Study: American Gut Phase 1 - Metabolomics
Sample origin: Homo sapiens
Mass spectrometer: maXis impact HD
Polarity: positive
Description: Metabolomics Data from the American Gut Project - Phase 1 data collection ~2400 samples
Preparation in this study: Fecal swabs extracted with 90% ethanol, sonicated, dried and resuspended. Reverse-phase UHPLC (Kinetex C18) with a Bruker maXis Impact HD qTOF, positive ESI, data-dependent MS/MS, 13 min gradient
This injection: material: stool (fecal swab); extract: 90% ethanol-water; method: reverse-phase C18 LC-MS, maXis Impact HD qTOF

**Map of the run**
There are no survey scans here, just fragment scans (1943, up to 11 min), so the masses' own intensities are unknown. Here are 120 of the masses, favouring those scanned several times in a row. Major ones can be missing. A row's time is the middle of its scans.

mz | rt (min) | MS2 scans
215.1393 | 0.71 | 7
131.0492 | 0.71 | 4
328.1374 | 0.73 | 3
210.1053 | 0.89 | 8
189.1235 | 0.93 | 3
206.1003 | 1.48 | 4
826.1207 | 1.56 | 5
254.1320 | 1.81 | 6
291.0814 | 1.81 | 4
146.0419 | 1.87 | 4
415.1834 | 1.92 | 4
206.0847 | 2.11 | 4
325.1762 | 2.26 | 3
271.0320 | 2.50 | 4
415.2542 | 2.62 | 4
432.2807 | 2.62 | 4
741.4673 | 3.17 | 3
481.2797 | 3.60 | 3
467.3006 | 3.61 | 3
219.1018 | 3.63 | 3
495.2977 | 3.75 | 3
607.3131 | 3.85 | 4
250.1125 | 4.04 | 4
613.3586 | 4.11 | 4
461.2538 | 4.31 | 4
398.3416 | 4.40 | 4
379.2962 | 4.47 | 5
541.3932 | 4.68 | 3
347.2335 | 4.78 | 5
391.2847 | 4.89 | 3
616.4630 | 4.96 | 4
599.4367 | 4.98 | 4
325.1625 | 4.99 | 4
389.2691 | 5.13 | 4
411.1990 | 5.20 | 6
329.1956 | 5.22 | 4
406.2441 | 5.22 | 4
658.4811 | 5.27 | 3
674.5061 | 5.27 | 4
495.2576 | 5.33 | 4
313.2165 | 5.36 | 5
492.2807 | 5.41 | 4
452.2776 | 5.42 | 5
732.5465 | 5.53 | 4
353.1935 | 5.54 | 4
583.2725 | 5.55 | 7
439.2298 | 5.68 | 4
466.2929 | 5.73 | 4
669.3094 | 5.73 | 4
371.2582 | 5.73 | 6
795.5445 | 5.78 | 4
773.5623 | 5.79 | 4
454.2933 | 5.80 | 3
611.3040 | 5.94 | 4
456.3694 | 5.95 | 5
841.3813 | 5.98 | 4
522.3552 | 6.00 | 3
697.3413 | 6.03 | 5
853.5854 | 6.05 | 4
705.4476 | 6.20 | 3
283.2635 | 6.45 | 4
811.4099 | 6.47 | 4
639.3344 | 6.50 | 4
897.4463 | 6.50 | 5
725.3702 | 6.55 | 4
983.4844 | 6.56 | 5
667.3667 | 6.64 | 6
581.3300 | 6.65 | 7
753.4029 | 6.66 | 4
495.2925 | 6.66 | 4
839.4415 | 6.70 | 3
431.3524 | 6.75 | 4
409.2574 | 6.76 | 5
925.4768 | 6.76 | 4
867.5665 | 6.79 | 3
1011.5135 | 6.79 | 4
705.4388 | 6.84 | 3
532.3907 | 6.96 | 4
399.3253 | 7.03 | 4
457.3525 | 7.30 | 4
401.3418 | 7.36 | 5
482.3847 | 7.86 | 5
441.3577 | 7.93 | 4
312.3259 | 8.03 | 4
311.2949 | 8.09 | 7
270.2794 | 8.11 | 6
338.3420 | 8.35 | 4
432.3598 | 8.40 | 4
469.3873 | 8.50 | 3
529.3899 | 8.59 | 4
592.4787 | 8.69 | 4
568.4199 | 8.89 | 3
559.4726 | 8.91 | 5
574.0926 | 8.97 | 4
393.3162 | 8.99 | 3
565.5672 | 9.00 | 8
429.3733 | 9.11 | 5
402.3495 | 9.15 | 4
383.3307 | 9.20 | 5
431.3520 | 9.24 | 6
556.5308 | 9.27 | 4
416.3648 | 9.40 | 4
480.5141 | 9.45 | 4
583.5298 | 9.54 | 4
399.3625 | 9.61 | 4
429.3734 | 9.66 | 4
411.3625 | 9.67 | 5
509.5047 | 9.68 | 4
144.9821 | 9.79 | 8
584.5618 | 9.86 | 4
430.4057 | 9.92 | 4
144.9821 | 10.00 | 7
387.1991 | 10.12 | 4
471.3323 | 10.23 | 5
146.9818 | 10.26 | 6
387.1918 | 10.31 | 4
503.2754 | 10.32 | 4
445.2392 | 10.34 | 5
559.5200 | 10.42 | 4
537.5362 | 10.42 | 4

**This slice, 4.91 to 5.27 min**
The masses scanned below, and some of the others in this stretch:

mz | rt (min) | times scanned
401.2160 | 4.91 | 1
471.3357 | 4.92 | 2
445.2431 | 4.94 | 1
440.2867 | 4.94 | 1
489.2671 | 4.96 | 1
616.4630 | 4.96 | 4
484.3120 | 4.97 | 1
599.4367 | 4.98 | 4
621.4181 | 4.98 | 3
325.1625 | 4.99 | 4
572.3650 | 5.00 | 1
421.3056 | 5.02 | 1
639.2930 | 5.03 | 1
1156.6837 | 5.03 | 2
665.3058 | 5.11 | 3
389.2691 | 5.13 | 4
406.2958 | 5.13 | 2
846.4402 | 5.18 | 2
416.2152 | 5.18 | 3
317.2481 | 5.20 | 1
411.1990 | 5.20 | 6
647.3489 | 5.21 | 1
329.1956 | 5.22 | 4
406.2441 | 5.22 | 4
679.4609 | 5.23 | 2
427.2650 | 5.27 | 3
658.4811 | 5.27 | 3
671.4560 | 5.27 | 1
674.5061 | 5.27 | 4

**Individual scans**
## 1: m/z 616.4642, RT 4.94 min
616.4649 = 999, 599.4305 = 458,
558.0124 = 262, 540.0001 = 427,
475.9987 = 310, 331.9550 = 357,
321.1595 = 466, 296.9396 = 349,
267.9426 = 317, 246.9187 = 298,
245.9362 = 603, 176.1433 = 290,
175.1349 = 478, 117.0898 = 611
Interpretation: Best ion formula, uncertain: C30H66NO11+. This scan alone may not settle the call. Some main peaks are unassigned, so the spectrum may be mixed.

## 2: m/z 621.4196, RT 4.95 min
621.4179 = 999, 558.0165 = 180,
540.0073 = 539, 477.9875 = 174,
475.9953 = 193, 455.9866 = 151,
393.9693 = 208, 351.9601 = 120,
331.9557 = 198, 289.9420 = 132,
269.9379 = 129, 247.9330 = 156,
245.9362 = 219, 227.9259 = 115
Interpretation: Best ion formula, uncertain: C30H62NaO11+. Another ion of the same compound would help confirm this. Some main peaks are unassigned, so the spectrum may be mixed.

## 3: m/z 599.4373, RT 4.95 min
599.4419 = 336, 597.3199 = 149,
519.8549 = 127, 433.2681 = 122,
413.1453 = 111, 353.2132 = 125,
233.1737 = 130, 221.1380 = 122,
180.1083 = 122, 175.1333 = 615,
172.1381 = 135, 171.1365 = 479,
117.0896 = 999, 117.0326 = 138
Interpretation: Composition C30H63O11+; not identified further. This scan alone may not settle the call.

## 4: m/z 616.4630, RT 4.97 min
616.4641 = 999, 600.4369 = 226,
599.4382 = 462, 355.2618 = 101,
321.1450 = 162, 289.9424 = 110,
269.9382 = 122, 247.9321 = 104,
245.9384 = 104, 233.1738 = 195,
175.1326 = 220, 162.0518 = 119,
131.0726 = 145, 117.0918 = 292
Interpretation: Best ion formula, uncertain: C30H66NO11+. This scan alone may not settle the call.

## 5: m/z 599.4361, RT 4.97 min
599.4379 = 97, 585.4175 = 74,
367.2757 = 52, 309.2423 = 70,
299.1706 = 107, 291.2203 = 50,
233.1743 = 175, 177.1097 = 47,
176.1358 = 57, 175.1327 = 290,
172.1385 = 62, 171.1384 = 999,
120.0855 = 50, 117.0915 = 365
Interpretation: [M+H]+ of C30H62O11; a weak lead is PPG (10), CC(O)COC(C)COC(C)COC(C)COC(C)COC(C)COC(C)COC(C)COC(C)COC(C)CO or something close to it. Class: Organooxygen compounds.
Assigned peaks:
599.4379: C30H63O11+ precursor
585.4175: C29H61O11+
309.2423: C19H33O3+
299.1706: C12H27O8+
233.1743: C12H25O4+
175.1327: C9H19O3+
171.1384: C10H19O2+
117.0915: C6H13O2+
Possible structures for C30H62O11 [M+H]+ (probability):
0.34 PPG (10), CC(O)COC(C)COC(C)COC(C)COC(C)COC(C)COC(C)COC(C)COC(C)COC(C)CO
0.13 CC(O)COC(C)COC(C)COC(C)COC(C)COCC(C)OCC(C)OCC(C)OCC(C)OCC(C)O
0.53 none of these

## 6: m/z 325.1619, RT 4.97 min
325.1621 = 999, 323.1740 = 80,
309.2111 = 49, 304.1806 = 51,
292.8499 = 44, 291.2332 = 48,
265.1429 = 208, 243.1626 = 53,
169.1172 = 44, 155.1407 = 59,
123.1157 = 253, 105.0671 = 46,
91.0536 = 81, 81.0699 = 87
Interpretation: Best ion formula, uncertain: C15H26NaO6+.
Assigned peaks:
325.1621: C15H26NaO6+ precursor
265.1429: C15H21O4+
123.1157: C9H15+
91.0536: C7H7+
81.0699: C6H9+

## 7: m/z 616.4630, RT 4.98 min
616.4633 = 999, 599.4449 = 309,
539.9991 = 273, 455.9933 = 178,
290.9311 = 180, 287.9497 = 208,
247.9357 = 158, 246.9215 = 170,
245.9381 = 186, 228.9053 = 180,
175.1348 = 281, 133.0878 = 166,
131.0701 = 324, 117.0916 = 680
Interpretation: Elutes with scan 5, and together they fit one molecule, C30H62O11, as [M+H]+ there and [M+NH4]+ here. That would make the ion C30H66NO11+.

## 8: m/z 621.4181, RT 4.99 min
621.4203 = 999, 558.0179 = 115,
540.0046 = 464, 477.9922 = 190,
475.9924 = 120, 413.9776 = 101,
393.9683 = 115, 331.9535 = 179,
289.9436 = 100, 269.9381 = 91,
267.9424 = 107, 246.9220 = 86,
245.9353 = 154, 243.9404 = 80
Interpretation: Elutes with scan 5, and together they fit one molecule, C30H62O11, as [M+H]+ there and [M+Na]+ here. So this ion is probably C30H62NaO11+.

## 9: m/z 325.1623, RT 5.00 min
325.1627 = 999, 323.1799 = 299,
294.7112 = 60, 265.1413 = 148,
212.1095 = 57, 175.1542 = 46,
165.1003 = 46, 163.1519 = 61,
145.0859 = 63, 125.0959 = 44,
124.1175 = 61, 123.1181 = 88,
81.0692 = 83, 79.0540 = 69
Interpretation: Best ion formula, uncertain: C15H26NaO6+. This scan alone may not settle the call.

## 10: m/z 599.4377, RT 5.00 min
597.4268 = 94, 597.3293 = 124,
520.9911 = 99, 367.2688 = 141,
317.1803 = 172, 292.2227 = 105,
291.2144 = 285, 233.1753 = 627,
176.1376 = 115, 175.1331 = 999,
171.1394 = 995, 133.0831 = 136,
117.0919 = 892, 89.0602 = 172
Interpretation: [M+H]+ of C30H62O11; best candidate, uncertain: PPG (10), CC(O)COC(C)COC(C)COC(C)COC(C)COC(C)COC(C)COC(C)COC(C)COC(C)CO.

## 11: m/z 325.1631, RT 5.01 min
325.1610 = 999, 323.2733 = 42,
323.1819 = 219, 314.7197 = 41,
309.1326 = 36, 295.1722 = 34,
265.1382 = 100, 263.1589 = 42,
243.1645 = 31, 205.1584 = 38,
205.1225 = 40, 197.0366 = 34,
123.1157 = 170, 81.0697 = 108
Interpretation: Best ion formula, uncertain: C15H26NaO6+. This scan alone may not settle the call.

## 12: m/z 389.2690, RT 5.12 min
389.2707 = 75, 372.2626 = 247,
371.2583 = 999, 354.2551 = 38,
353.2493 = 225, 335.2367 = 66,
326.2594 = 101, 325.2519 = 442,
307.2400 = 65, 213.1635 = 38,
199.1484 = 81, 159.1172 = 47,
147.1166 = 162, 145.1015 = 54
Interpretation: Composition C24H37O4+; not identified further. Class: Steroids and steroid derivatives.
Assigned peaks:
389.2707: C24H37O4+ precursor
371.2583: C24H35O3+
335.2367: C24H31O+
326.2594: C23H34O+•
325.2519: C23H33O+
307.2400: C23H31+
199.1484: C15H19+
159.1172: C12H15+
147.1166: C11H15+
145.1015: C11H13+

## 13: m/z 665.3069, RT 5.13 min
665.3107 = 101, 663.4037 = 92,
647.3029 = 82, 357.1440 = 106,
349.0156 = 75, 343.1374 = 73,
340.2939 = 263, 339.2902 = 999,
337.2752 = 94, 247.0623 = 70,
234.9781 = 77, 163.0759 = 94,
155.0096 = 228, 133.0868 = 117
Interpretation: No confident formula. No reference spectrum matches.

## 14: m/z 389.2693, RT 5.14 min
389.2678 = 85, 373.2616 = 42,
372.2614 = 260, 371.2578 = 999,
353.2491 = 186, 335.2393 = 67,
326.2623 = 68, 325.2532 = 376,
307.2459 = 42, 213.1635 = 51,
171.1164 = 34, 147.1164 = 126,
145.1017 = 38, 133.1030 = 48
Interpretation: [M+H]+ of C24H36O4; a weak lead is 3,12-Diketocholanic acid, CC(CCC(=O)O)C1CCC2C3CCC4CC(=O)CCC4(C)C3CC(=O)C12C or something close to it. Class: Steroids and steroid derivatives.
Assigned peaks:
389.2678: C24H37O4+ precursor
371.2578: C24H35O3+
325.2532: C23H33O+
213.1635: C16H21+
147.1164: C11H15+
Possible structures for C24H36O4 [M+H]+ (probability):
0.32 3,12-Diketocholanic acid, CC(CCC(=O)O)C1CCC2C3CCC4CC(=O)CCC4(C)C3CC(=O)C12C
0.05 7,12-Dioxo-5beta-cholan-24-oic acid, CC(CCC(=O)O)C1CCC2C3C(=O)CC4CCCCC4(C)C3CC(=O)C12C
0.63 none of these

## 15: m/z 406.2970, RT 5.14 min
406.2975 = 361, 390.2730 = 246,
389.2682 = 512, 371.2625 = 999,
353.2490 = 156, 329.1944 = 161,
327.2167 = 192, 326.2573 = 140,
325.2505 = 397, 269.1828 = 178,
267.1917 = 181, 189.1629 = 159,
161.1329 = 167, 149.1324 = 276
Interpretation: Elutes with scan 14, and the two masses fit one molecule, C24H36O4, as [M+H]+ there and [M+NH4]+ here. That would make the ion C24H40NO4+.

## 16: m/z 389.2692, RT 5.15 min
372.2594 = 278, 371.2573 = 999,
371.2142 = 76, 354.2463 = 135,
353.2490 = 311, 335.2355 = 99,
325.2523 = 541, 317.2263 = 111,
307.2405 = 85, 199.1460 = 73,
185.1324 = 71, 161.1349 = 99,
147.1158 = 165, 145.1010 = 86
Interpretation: [M+H]+ of C24H36O4; a weak lead is 3,12-Diketocholanic acid, CC(CCC(=O)O)C1CCC2C3CCC4CC(=O)CCC4(C)C3CC(=O)C12C or something close to it. Class: Steroids and steroid derivatives.
Assigned peaks:
371.2573: C24H35O3+
353.2490: C24H33O2+
335.2355: C24H31O+
325.2523: C23H33O+
317.2263: C24H29+
307.2405: C23H31+
185.1324: C14H17+
147.1158: C11H15+
145.1010: C11H13+
Possible structures for C24H36O4 [M+H]+ (probability):
0.32 3,12-Diketocholanic acid, CC(CCC(=O)O)C1CCC2C3CCC4CC(=O)CCC4(C)C3CC(=O)C12C
0.05 7,12-Dioxo-5beta-cholan-24-oic acid, CC(CCC(=O)O)C1CCC2C3C(=O)CC4CCCCC4(C)C3CC(=O)C12C
0.63 none of these

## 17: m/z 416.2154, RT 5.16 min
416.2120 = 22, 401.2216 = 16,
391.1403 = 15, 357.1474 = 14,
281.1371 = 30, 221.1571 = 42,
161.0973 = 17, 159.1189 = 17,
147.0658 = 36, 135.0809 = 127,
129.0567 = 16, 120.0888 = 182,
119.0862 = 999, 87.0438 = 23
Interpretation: By mass alone: 135.0809 C9H11O+, 119.0862 C9H11+. No confident formula. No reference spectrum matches.

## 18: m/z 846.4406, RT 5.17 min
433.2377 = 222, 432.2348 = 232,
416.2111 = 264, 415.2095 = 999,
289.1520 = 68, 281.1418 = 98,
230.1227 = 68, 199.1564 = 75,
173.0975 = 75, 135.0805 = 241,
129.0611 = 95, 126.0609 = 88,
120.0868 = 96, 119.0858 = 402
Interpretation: By mass alone: 135.0805 C9H11O+, 119.0858 C9H11+. No confident formula. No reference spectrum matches.

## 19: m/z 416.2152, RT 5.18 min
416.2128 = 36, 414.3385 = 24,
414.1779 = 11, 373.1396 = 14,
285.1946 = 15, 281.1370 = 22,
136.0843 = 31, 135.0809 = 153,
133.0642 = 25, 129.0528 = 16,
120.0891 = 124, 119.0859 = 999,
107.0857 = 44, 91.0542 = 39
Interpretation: By mass alone: 135.0809 C9H11O+, 119.0859 C9H11+. No confident formula. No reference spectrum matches.

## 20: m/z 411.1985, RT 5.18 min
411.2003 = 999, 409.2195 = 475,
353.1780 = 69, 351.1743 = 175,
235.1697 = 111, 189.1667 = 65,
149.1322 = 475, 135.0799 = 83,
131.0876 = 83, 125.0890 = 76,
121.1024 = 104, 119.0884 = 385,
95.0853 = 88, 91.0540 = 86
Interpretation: By mass alone: 149.1322 C11H17+, 95.0853 C7H11+, 91.0540 C7H7+. Possible markers: 91.0540 (benzyl or tropylium). No confident formula. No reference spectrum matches.

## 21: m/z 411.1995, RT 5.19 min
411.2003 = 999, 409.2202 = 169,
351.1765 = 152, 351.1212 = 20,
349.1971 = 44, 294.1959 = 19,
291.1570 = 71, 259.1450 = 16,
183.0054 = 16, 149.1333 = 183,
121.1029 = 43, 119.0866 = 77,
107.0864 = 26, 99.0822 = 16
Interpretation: Composition C19H32NaO8+; not identified further. This scan alone may not settle the call.

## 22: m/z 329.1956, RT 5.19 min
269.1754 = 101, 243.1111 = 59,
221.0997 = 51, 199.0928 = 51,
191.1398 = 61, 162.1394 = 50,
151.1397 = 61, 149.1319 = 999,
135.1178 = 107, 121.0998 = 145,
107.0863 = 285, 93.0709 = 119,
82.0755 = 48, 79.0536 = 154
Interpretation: Ion C17H29O6+, likely [M+H]+ of C17H28O6; structure open. This scan alone may not settle the call.
Assigned peaks:
269.1754: C15H25O4+
149.1319: C11H17+
107.0863: C8H11+
79.0536: C6H7+

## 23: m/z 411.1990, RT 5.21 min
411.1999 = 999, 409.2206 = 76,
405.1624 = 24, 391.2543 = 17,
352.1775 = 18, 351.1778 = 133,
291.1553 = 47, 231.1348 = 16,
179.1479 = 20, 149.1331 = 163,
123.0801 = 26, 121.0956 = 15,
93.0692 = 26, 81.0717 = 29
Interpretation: Composition C19H32NaO8+; not identified further. This scan alone may not settle the call.
Assigned peaks:
411.1999: C19H32NaO8+ precursor
351.1778: C17H28NaO6+
291.1553: C15H24NaO4+
231.1348: C13H20NaO2+
149.1331: C11H17+
123.0801: C8H11O+
93.0692: C7H9+

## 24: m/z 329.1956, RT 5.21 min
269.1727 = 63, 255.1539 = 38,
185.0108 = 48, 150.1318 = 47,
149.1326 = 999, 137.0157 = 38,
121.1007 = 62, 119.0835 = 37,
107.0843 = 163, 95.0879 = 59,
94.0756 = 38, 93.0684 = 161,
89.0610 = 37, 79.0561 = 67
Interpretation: Composition C17H29O6+; not identified further. This scan alone may not settle the call.
Assigned peaks:
269.1727: C15H25O4+
149.1326: C11H17+
121.1007: C9H13+

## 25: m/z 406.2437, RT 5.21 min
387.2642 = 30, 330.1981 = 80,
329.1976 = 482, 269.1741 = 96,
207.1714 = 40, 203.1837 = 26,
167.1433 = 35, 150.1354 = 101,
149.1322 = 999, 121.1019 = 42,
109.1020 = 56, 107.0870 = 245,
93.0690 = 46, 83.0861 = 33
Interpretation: Best ion formula, uncertain: C19H36NO8+. This scan alone may not settle the call.
Assigned peaks:
269.1741: C15H25O4+
149.1322: C11H17+
121.1019: C9H13+
93.0690: C7H9+

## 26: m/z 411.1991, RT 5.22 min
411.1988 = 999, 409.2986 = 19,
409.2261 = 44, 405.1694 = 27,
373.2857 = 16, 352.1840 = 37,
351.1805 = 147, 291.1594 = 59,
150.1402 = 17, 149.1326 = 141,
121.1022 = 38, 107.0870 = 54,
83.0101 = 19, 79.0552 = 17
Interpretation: Best ion formula, uncertain: C19H32NaO8+. This scan alone may not settle the call.
Assigned peaks:
411.1988: C19H32NaO8+ precursor
351.1805: C19H27O6+
291.1594: C17H23O4+
149.1326: C11H17+
83.0101: C2H4NaO2+

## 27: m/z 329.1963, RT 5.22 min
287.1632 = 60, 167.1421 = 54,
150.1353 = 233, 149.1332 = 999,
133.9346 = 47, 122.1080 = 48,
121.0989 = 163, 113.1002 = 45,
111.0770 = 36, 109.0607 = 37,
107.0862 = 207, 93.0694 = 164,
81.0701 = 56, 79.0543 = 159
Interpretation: Ion C17H29O6+, likely [M+H]+ of C17H28O6; structure open. Class: Carboxylic acids and derivatives.
Assigned peaks:
167.1421: C11H19O+
149.1332: C11H17+
107.0862: C8H11+
93.0694: C7H9+
81.0701: C6H9+
79.0543: C6H7+

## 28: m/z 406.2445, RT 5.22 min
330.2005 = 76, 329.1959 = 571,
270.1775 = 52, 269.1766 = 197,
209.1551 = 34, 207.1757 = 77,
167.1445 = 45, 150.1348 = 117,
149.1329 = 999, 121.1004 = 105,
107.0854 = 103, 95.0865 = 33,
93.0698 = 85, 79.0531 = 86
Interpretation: Ion C19H36NO8+, likely [M+NH4]+ of C19H32O8; structure open. Class: Carboxylic acids and derivatives.
Assigned peaks:
329.1959: C17H29O6+
269.1766: C18H23NO+•
149.1329: C11H17+
121.1004: C9H13+
107.0854: C8H11+
93.0698: C7H9+
79.0531: C6H7+

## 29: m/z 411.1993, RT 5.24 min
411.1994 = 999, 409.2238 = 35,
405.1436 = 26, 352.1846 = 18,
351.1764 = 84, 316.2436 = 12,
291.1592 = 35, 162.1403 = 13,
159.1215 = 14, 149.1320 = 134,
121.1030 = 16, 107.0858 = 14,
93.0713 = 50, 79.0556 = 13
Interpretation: Comes out with scan 28, and the two masses fit one molecule, C19H32O8, as [M+NH4]+ there and [M+Na]+ here. So this ion is probably C19H32NaO8+.
Assigned peaks:
411.1994: C19H32NaO8+ precursor
351.1764: C17H28NaO6+
291.1592: C17H23O4+
149.1320: C11H17+
107.0858: C8H11+

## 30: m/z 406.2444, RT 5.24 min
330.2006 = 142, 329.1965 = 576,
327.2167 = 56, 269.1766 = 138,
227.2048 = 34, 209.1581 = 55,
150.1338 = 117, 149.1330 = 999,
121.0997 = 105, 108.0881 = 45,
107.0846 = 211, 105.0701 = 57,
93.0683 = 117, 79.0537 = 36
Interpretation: Ion C19H36NO8+, likely [M+NH4]+ of C19H32O8; structure open. Class: Carboxylic acids and derivatives.
Assigned peaks:
329.1965: C17H29O6+
327.2167: C18H31O5+
269.1766: C18H23NO+•
149.1330: C11H17+
107.0846: C8H11+
105.0701: C8H9+

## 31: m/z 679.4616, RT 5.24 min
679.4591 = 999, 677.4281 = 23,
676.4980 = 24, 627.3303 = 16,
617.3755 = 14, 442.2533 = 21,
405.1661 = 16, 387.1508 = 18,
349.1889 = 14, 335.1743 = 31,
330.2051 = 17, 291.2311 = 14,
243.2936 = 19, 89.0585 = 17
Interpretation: Best ion formula, uncertain: C33H68NaO12+. Another ion of the same compound would help confirm this.

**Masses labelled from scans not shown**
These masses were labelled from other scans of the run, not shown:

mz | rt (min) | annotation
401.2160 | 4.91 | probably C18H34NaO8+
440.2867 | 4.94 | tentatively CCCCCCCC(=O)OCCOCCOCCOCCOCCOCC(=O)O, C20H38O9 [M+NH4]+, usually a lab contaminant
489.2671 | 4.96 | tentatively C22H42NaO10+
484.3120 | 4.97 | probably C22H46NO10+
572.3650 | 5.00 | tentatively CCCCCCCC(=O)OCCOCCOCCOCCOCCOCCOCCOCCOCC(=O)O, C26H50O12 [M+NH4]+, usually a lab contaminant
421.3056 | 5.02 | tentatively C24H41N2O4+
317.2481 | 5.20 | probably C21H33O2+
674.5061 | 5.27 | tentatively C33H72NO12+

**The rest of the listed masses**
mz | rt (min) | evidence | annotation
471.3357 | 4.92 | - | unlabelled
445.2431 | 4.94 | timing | probably [M+Na]+ of the molecule that gives 440.2867 (tentatively CCCCCCCC(=O)OCCOCCOCCOCCOCCOCC(=O)O), usually a lab contaminant
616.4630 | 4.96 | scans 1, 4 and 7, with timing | probably [M+NH4]+ of the molecule that gives 599.4367 (tentatively PPG (10) or an isomer), usually a lab contaminant
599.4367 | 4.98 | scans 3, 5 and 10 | tentatively PPG (10) or an isomer, C30H62O11 [M+H]+, usually a lab contaminant
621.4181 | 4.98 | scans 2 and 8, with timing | probably [M+Na]+ of the molecule that gives 599.4367 (tentatively PPG (10) or an isomer), usually a lab contaminant
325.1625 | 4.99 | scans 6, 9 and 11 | tentatively C15H26NaO6+
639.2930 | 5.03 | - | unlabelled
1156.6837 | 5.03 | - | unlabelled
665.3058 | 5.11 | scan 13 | unlabelled
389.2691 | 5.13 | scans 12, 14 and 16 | tentatively 3,12-Diketocholanic acid or an isomer, C24H36O4 [M+H]+
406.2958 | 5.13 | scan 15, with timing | probably [M+NH4]+ of the molecule that gives 389.2691 (tentatively 3,12-Diketocholanic acid or an isomer)
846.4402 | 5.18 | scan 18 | unlabelled
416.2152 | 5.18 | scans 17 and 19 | unlabelled
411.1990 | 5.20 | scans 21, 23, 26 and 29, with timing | probably [M+Na]+ of the molecule that gives 406.2441 (C19H32O8)
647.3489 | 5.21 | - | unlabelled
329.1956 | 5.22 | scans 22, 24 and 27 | probably C17H28O6 [M+H]+
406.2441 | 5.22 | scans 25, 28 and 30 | probably C19H32O8 [M+NH4]+
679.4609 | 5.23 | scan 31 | tentatively C33H68NaO12+
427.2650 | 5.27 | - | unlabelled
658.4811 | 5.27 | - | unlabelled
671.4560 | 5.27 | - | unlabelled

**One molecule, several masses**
- At 4.94 min, 2 masses probably come from one molecule, tentatively CCCCCCCC(=O)OCCOCCOCCOCCOCCOCC(=O)O (C20H38O9), usually a lab contaminant: 440.2867 [M+NH4]+ and 445.2431 [M+Na]+.
- At 4.98 min, 3 masses probably come from one molecule, tentatively PPG (10) or an isomer (C30H62O11), usually a lab contaminant: 599.4367 [M+H]+, 621.4181 [M+Na]+ and 616.4630 [M+NH4]+.
- At 5.13 min, 2 masses probably come from one molecule, tentatively 3,12-Diketocholanic acid or an isomer (C24H36O4): 389.2691 [M+H]+ and 406.2958 [M+NH4]+.
- At 5.22 min, 2 masses probably come from one molecule, C19H32O8: 406.2441 [M+NH4]+ and 411.1990 [M+Na]+.